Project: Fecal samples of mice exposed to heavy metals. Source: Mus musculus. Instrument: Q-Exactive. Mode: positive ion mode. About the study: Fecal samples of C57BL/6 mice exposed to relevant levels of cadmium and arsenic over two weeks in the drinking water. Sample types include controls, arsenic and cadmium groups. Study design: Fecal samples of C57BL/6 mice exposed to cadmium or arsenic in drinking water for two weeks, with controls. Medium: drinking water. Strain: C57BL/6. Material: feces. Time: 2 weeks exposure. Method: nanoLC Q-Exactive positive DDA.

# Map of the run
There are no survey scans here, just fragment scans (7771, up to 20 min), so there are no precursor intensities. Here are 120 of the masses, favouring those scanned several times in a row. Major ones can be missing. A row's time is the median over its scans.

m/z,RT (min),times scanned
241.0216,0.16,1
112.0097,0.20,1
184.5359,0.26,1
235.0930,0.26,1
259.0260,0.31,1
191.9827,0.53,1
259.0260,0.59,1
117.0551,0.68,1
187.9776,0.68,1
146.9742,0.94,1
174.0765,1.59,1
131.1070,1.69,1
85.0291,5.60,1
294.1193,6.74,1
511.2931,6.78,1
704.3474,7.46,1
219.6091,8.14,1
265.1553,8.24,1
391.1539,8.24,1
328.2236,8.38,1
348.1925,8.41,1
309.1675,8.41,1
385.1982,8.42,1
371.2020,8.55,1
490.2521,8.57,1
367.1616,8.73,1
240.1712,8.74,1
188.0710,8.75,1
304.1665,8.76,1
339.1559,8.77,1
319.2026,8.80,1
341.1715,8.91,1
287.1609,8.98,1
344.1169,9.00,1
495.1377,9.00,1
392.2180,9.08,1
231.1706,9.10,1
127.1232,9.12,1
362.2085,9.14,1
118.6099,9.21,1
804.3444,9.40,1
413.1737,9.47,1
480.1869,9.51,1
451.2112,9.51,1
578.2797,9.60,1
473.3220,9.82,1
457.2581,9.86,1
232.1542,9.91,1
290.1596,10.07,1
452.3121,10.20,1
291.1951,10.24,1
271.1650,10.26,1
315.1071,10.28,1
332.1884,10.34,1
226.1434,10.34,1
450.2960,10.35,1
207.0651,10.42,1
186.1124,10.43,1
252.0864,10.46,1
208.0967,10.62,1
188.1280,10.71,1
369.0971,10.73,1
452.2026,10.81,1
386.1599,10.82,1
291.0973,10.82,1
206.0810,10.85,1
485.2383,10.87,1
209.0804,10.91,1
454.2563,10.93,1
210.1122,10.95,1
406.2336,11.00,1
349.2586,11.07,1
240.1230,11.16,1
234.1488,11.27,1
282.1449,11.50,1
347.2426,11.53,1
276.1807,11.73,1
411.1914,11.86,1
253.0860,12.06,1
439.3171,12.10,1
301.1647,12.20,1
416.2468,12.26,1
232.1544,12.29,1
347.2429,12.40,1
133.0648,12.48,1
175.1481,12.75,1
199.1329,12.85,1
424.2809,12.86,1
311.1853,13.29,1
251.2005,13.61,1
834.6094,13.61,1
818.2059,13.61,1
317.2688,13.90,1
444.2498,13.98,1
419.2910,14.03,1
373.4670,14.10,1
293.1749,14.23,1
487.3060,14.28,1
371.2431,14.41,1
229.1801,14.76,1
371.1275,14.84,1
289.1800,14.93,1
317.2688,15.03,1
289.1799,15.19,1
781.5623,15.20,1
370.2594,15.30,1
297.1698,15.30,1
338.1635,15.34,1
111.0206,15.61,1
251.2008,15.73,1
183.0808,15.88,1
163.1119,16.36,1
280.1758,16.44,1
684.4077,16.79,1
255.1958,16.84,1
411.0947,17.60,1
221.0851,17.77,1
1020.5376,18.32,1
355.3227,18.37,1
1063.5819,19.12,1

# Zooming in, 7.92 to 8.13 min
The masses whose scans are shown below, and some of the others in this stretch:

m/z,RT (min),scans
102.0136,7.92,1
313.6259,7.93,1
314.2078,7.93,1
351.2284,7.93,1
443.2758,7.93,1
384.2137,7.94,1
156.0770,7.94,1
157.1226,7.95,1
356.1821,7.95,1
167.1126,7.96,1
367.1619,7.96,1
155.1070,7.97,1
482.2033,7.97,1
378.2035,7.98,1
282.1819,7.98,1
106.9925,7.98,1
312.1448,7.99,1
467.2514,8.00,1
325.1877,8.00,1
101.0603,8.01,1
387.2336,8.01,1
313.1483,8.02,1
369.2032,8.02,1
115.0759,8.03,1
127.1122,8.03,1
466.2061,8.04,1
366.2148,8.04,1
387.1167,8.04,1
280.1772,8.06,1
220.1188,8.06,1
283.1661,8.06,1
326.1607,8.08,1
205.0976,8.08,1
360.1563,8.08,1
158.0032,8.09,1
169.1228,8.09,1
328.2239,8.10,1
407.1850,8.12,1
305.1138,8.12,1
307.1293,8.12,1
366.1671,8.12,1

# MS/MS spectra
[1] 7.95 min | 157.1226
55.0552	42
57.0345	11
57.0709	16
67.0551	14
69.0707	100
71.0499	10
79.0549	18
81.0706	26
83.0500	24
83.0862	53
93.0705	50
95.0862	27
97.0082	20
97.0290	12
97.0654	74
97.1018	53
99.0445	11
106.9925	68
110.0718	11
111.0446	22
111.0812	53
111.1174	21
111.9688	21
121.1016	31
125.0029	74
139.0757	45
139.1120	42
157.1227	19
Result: Likely formula C9H16O2 ([M+H]+, ion C9H17O2+).
Peaks: 55.0552: C4H7+ | 57.0345: C3H5O+ | 57.0709: C4H9+ | 67.0551: C5H7+ loss of C4H10O2 | 69.0707: C5H9+ loss of C4H8O2 | 71.0499: C4H7O+ loss of C5H10O | 79.0549: C6H7+ | 81.0706: C6H9+ loss of C3H8O2 | 83.0500: C5H7O+ loss of C4H10O | 83.0862: C6H11+ loss of C3H6O2 | 93.0705: C7H9+ | 95.0862: C7H11+ loss of C2H6O2 | 97.0654: C6H9O+ loss of C3H8O | 97.1018: C7H13+ loss of C2H4O2 | 99.0445: C5H7O2+ loss of C4H10 | 111.0812: C7H11O+ loss of C2H6O | 111.1174: C8H15+ loss of CH2O2 | 121.1016: C9H13+ loss of 2 H2O | 139.1120: C9H15O+ loss of H2O | 157.1227: C9H17O2+ precursor

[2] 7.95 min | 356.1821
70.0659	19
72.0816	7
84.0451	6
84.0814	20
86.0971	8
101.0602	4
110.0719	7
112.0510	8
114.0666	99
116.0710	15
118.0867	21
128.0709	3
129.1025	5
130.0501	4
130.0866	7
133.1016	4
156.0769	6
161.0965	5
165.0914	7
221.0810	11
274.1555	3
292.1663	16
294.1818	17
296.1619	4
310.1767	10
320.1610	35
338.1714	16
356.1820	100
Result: Ion formula C16H26N3O6+; adduct and structure open.
Peaks: 70.0659: C4H8N+ | 72.0816: C4H10N+ | 84.0451: C4H6NO+ | 84.0814: C5H10N+ | 86.0971: C5H12N+ | 110.0719: C5H8N3+ | 112.0510: C4H6N3O+ | 114.0666: C4H8N3O+ | 118.0867: C5H12NO2+ | 129.1025: C6H13N2O+ | 130.0866: C6H12NO2+ | 156.0769: C6H10N3O2+ | 161.0965: C11H13O+ | 165.0914: C10H13O2+ | 221.0810: C12H13O4+ | 292.1663: C15H22N3O3+ loss of CH2O2 + H2O | 294.1818: C15H24N3O3+ loss of CH2O3 | 296.1619: C14H22N3O4+ loss of C2H4O2 | 310.1767: C15H24N3O4+ loss of CH2O2 | 320.1610: C16H22N3O4+ loss of 2 H2O | 338.1714: C16H24N3O5+ loss of H2O | 356.1820: C16H26N3O6+ precursor

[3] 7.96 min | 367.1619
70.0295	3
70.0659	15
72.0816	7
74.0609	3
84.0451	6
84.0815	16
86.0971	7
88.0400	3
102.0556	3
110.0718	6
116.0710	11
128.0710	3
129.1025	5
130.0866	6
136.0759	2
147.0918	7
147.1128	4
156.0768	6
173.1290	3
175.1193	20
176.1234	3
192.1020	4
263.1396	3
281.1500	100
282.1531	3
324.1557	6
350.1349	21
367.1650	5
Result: Ion formula probably C16H23N4O6+.
Peaks: 70.0659: C4H8N+ | 72.0816: C4H10N+ | 84.0451: C4H6NO+ | 84.0815: C5H10N+ | 86.0971: C5H12N+ | 110.0718: C5H8N3+ | 116.0710: C5H10NO2+ | 129.1025: C6H13N2O+ | 130.0866: C6H12NO2+ | 147.0918: C9H11N2+ | 156.0768: C6H10N3O2+ | 175.1193: C6H15N4O2+ | 281.1500: C14H21N2O4+ loss of C2H2N2O2 | 324.1557: C15H22N3O5+ loss of HNCO | 350.1349: C16H20N3O6+ loss of NH3 | 367.1650: C16H23N4O6+ precursor

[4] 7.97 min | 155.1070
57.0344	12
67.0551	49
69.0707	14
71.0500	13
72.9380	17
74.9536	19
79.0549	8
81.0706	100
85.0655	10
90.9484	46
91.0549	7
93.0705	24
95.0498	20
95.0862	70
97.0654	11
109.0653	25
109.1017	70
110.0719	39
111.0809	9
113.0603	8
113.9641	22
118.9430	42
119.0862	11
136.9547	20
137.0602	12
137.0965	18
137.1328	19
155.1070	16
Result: Likely formula C9H14O2 ([M+H]+, ion C9H15O2+).
Peaks: 57.0344: C3H5O+ loss of C6H10O | 67.0551: C5H7+ loss of C4H8O2 | 69.0707: C5H9+ loss of C4H6O2 | 71.0500: C4H7O+ loss of C5H8O | 79.0549: C6H7+ loss of C3H8O2 | 81.0706: C6H9+ loss of C3H6O2 | 85.0655: C5H9O+ loss of C4H6O | 91.0549: C7H7+ | 93.0705: C7H9+ loss of C2H6O2 | 95.0498: C6H7O+ loss of C3H8O | 95.0862: C7H11+ loss of C2H4O2 | 97.0654: C6H9O+ loss of C3H6O | 109.0653: C7H9O+ loss of C2H6O | 109.1017: C8H13+ loss of CH2O2 | 111.0809: C7H11O+ loss of C2H4O | 113.0603: C6H9O2+ loss of C3H6 | 119.0862: C9H11+ loss of 2 H2O | 137.0965: C9H13O+ loss of H2O | 155.1070: C9H15O2+ precursor

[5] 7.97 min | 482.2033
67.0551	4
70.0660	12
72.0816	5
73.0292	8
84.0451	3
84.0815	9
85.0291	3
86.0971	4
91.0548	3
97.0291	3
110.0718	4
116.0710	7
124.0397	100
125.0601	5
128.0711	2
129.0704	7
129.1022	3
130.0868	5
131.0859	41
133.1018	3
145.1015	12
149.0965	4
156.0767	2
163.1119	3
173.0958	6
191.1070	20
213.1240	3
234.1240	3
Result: Ion formula C23H32NO10+; adduct and structure open.
Peaks: 70.0660: C4H8N+ | 72.0816: C4H10N+ | 73.0292: C3H5O2+ | 84.0815: C5H10N+ | 116.0710: C5H10NO2+ | 124.0397: C6H6NO2+ | 125.0601: C7H9O2+ | 129.0704: C10H9+ | 130.0868: C6H12NO2+ | 131.0859: C10H11+ | 145.1015: C11H13+ | 191.1070: C12H15O2+

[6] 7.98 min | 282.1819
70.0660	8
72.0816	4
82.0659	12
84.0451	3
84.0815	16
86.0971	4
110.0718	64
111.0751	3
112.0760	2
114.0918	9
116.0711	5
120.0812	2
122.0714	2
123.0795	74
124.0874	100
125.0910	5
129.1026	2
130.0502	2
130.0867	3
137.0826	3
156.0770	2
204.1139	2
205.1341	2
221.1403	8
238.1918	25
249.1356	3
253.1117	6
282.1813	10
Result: Ion formula probably C14H24N3O3+.
Peaks: 70.0660: C4H8N+ | 82.0659: C5H8N+ | 84.0815: C5H10N+ | 110.0718: C5H8N3+ | 114.0918: C6H12NO+ | 116.0711: C5H10NO2+ | 123.0795: C6H9N3+• | 124.0874: C6H10N3+ | 238.1918: C13H24N3O+ loss of CO2 | 282.1813: C14H24N3O3+ precursor

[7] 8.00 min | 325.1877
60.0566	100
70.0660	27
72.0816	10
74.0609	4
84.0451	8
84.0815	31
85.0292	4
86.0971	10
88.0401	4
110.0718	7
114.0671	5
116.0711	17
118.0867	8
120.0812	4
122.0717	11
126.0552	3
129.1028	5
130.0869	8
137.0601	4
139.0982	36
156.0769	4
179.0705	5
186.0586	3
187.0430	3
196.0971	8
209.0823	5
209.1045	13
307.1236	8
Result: Low-mass fragments fit 139.0982 C6H11N4+, 130.0869 C6H12NO2+, 118.0867 C5H12NO2+, 116.0711 C5H10NO2+, 86.0971 C5H12N+, 84.0815 C5H10N+, 84.0451 C4H6NO+, 72.0816 C4H10N+, 70.0660 C4H8N+. Candidate ion formulas, none certain: C15H25N4O4+, score 0.34.

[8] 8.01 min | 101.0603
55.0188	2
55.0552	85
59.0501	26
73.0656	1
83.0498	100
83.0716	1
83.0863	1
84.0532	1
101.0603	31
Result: Ion formula C5H9O2+; adduct and structure open. Likely class: Lactones.
Peaks: 55.0552: C4H7+ loss of CH2O2 | 59.0501: C3H7O+ loss of C2H2O | 83.0498: C5H7O+ loss of H2O | 101.0603: C5H9O2+ precursor

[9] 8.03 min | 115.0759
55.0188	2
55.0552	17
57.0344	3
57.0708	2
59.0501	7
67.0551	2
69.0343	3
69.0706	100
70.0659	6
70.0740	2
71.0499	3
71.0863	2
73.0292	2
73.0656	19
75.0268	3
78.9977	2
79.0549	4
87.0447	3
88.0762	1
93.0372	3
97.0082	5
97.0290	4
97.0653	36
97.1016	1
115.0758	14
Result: Likely formula C6H10O2 ([M+H]+, ion C6H11O2+). Likely class: Lactones.
Peaks: 55.0552: C4H7+ loss of C2H4O2 | 59.0501: C3H7O+ loss of C3H4O | 69.0706: C5H9+ loss of CH2O2 | 73.0656: C4H9O+ loss of C2H2O | 97.0653: C6H9O+ loss of H2O | 115.0758: C6H11O2+ precursor

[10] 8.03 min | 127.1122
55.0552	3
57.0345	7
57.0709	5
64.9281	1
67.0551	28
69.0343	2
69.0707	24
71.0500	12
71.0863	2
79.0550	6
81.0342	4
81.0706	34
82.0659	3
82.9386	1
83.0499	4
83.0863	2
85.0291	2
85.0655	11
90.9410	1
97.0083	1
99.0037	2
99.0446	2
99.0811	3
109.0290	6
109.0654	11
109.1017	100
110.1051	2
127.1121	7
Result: Likely formula C8H14O ([M+H]+, ion C8H15O+).
Peaks: 57.0345: C3H5O+ loss of C5H10 | 57.0709: C4H9+ loss of C4H6O | 67.0551: C5H7+ loss of C3H8O | 69.0707: C5H9+ loss of C3H6O | 71.0500: C4H7O+ loss of C4H8 | 79.0550: C6H7+ | 81.0706: C6H9+ loss of C2H6O | 83.0499: C5H7O+ loss of C3H8 | 85.0655: C5H9O+ loss of C3H6 | 109.1017: C8H13+ loss of H2O | 127.1121: C8H15O+ precursor

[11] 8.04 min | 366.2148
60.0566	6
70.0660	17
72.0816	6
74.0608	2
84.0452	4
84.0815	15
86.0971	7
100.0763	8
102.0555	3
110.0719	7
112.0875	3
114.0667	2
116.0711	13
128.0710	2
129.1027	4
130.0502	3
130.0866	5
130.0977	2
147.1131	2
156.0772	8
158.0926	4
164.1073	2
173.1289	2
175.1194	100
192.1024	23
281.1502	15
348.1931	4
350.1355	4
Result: Low-mass fragments fit 156.0772 C6H10N3O2+, 116.0711 C5H10NO2+, 100.0763 C5H10NO+, 86.0971 C5H12N+, 84.0815 C5H10N+, 72.0816 C4H10N+, 70.0660 C4H8N+. Candidate ion formulas, none certain: C17H28N5O4+, score 0.09.

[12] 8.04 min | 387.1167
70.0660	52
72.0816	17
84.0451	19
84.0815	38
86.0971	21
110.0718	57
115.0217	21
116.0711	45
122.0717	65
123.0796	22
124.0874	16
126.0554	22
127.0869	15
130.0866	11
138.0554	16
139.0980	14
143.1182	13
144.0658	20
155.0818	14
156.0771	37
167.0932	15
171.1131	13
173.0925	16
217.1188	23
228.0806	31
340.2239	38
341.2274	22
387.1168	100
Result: Low-mass fragments fit 173.0925 C7H13N2O3+, 156.0771 C6H10N3O2+, 144.0658 C6H10NO3+, 139.0980 C6H11N4+, 116.0711 C5H10NO2+, 86.0971 C5H12N+, 84.0815 C5H10N+, 84.0451 C4H6NO+, 72.0816 C4H10N+, 70.0660 C4H8N+.

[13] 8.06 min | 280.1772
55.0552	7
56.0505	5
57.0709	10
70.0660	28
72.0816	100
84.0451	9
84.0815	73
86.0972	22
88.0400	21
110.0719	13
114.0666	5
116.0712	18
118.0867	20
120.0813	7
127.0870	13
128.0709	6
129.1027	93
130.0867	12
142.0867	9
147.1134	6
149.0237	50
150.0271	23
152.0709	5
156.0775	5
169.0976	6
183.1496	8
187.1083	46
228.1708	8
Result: Low-mass fragments fit 147.1134 C6H15N2O2+, 120.0813 C8H10N+, 118.0867 C5H12NO2+, 116.0712 C5H10NO2+, 88.0400 C3H6NO2+, 86.0972 C5H12N+, 84.0815 C5H10N+, 72.0816 C4H10N+, 70.0660 C4H8N+, 57.0709 C4H9+, 55.0552 C4H7+.

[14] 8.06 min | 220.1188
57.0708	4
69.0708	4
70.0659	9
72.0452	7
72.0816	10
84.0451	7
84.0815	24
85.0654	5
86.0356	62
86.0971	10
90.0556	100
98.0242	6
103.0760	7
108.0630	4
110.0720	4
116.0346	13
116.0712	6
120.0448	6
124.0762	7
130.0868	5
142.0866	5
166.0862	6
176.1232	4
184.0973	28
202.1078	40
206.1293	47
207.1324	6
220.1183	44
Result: Likely pantothenic acid, CC(C)(CO)C(O)C(=O)NCCC(=O)O (C9H17NO5, [M+H]+).
Peaks: 69.0708: C5H9+ | 70.0659: C4H8N+ | 72.0452: C3H6NO+ | 72.0816: C4H10N+ | 84.0451: C4H6NO+ | 84.0815: C5H10N+ | 85.0654: C5H9O+ | 86.0971: C5H12N+ | 90.0556: C3H8NO2+ | 98.0242: C4H4NO2+ | 103.0760: C5H11O2+ | 116.0346: C4H6NO3+ | 116.0712: C5H10NO2+ | 120.0448: C7H6NO+ | 124.0762: C7H10NO+ | 130.0868: C6H12NO2+ loss of C3H6O3 | 142.0866: C7H12NO2+ loss of C2H6O3 | 166.0862: C9H12NO2+ loss of 3 H2O | 184.0973: C9H14NO3+ loss of 2 H2O | 202.1078: C9H16NO4+ loss of H2O | 220.1183: C9H18NO5+ precursor
Possible structures for C9H17NO5 [M+H]+ (probability): pantothenic acid, CC(C)(CO)C(O)C(=O)NCCC(=O)O: 0.78 | not listed: 0.22

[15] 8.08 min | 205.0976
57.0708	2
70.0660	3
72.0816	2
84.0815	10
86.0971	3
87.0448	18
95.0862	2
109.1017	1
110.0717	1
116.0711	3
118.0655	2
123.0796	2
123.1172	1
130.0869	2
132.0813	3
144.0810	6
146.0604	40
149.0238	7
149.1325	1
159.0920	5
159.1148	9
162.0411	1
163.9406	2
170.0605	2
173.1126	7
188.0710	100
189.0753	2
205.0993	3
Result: Ion formula C11H13N2O2+; adduct and structure open. Likely class: Indoles and derivatives.
Peaks: 84.0815: C5H10N+ | 87.0448: C4H7O2+ | 144.0810: C10H10N+ loss of CH3NO2 | 146.0604: C9H8NO+ loss of C2H5NO | 159.0920: C10H11N2+ loss of CH2O2 | 188.0710: C11H10NO2+ loss of NH3 | 205.0993: C11H13N2O2+ precursor

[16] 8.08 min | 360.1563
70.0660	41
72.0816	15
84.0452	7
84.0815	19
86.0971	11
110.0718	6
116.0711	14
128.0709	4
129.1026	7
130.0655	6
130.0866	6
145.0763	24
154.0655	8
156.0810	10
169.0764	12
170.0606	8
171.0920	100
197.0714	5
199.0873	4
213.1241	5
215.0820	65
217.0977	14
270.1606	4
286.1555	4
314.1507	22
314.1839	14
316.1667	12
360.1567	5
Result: Likely formula C18H21N3O5 ([M+H]+, ion C18H22N3O5+).
Peaks: 70.0660: C4H8N+ | 72.0816: C4H10N+ | 84.0452: C4H6NO+ | 84.0815: C5H10N+ | 86.0971: C5H12N+ | 110.0718: C5H8N3+ | 116.0711: C5H10NO2+ | 128.0709: C6H10NO2+ | 129.1026: C6H13N2O+ | 130.0655: C9H8N+ | 130.0866: C6H12NO2+ | 145.0763: C9H9N2+ | 154.0655: C11H8N+ | 156.0810: C11H10N+ | 169.0764: C11H9N2+ | 170.0606: C11H8NO+ | 171.0920: C11H11N2+ | 197.0714: C12H9N2O+ | 213.1241: C10H17N2O3+ | 215.0820: C12H11N2O2+ | 217.0977: C12H13N2O2+ | 286.1555: C16H20N3O2+ loss of C2H2O3 | 314.1507: C17H20N3O3+ loss of CH2O2 | 316.1667: C17H22N3O3+ loss of CO2 | 360.1567: C18H22N3O5+ precursor
Possible structures for C18H21N3O5 [M+H]+ (probability): CC(C)C(NC(=O)C1Cc2c([nH]c3ccccc23)C(C(=O)O)N1)C(=O)O (in silico): 0.10 | not listed: 0.90

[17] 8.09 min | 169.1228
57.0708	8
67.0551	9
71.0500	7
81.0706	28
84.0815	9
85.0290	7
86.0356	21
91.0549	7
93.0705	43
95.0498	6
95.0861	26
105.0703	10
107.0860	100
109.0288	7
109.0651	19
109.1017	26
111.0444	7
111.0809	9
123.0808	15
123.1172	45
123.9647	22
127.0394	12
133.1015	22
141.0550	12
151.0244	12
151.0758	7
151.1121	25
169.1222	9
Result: Likely formula C10H16O2 ([M+H]+, ion C10H17O2+).
Peaks: 57.0708: C4H9+ | 67.0551: C5H7+ | 71.0500: C4H7O+ loss of C6H10O | 81.0706: C6H9+ loss of C4H8O2 | 85.0290: C4H5O2+ loss of C6H12 | 91.0549: C7H7+ | 93.0705: C7H9+ loss of C3H8O2 | 95.0498: C6H7O+ loss of C4H10O | 95.0861: C7H11+ loss of C3H6O2 | 105.0703: C8H9+ | 107.0860: C8H11+ loss of C2H6O2 | 109.0651: C7H9O+ loss of C3H8O | 109.1017: C8H13+ loss of C2H4O2 | 111.0444: C6H7O2+ loss of C4H10 | 111.0809: C7H11O+ loss of C3H6O | 123.0808: C8H11O+ loss of C2H6O | 123.1172: C9H15+ loss of CH2O2 | 133.1015: C10H13+ loss of 2 H2O | 151.1121: C10H15O+ loss of H2O | 169.1222: C10H17O2+ precursor

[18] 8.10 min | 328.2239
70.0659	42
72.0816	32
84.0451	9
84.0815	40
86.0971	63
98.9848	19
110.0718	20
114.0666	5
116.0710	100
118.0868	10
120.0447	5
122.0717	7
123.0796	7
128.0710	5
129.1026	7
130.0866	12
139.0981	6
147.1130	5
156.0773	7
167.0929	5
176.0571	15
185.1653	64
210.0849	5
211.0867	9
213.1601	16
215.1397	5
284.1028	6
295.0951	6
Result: Likely formula C16H29N3O4 ([M+H]+, ion C16H30N3O4+).
Peaks: 70.0659: C4H8N+ | 72.0816: C4H10N+ | 84.0451: C4H6NO+ | 84.0815: C5H10N+ | 86.0971: C5H12N+ | 110.0718: C5H8N3+ | 114.0666: C4H8N3O+ | 116.0710: C5H10NO2+ | 118.0868: C5H12NO2+ | 120.0447: C7H6NO+ | 122.0717: C6H8N3+ | 128.0710: C6H10NO2+ | 129.1026: C6H13N2O+ | 130.0866: C6H12NO2+ | 147.1130: C6H15N2O2+ | 156.0773: C6H10N3O2+ | 185.1653: C10H21N2O+ | 213.1601: C11H21N2O2+ | 215.1397: C10H19N2O3+

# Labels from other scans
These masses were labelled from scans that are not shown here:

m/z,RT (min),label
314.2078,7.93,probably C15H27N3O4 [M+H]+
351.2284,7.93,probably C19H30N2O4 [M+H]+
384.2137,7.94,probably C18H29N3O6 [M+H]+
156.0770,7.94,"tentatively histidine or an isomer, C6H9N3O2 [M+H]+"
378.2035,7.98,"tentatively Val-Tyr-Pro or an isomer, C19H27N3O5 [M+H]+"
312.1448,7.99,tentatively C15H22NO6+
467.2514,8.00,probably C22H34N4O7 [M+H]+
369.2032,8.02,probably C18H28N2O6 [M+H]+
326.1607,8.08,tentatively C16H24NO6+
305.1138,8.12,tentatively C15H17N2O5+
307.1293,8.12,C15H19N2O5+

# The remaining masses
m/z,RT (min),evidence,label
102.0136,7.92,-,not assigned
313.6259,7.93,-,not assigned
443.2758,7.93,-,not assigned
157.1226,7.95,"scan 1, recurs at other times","probably C9H16O2 [M+H]+ (perhaps background, or a peak's tail)"
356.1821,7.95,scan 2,C16H26N3O6+
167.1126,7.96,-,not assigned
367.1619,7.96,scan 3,tentatively C16H23N4O6+
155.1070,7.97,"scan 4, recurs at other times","probably C9H14O2 [M+H]+ (perhaps background, or a peak's tail)"
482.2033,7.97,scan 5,C23H32NO10+
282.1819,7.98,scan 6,tentatively C14H24N3O3+
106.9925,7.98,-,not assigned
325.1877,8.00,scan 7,not assigned
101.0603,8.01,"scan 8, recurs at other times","C5H9O2+ (perhaps background, or a peak's tail)"
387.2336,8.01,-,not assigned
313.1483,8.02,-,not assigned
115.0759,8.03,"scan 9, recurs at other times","probably C6H10O2 [M+H]+ (perhaps background, or a peak's tail)"
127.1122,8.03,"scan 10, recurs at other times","probably C8H14O [M+H]+ (perhaps background, or a peak's tail)"
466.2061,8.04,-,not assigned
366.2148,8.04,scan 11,not assigned
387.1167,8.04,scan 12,not assigned
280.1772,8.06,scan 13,not assigned
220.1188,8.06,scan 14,"likely pantothenic acid, C9H17NO5 [M+H]+"
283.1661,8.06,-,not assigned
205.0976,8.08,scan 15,C11H13N2O2+
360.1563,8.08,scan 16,probably C18H21N3O5 [M+H]+
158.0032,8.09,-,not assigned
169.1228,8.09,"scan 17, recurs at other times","probably C10H16O2 [M+H]+ (perhaps background, or a peak's tail)"
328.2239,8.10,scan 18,probably C16H29N3O4 [M+H]+
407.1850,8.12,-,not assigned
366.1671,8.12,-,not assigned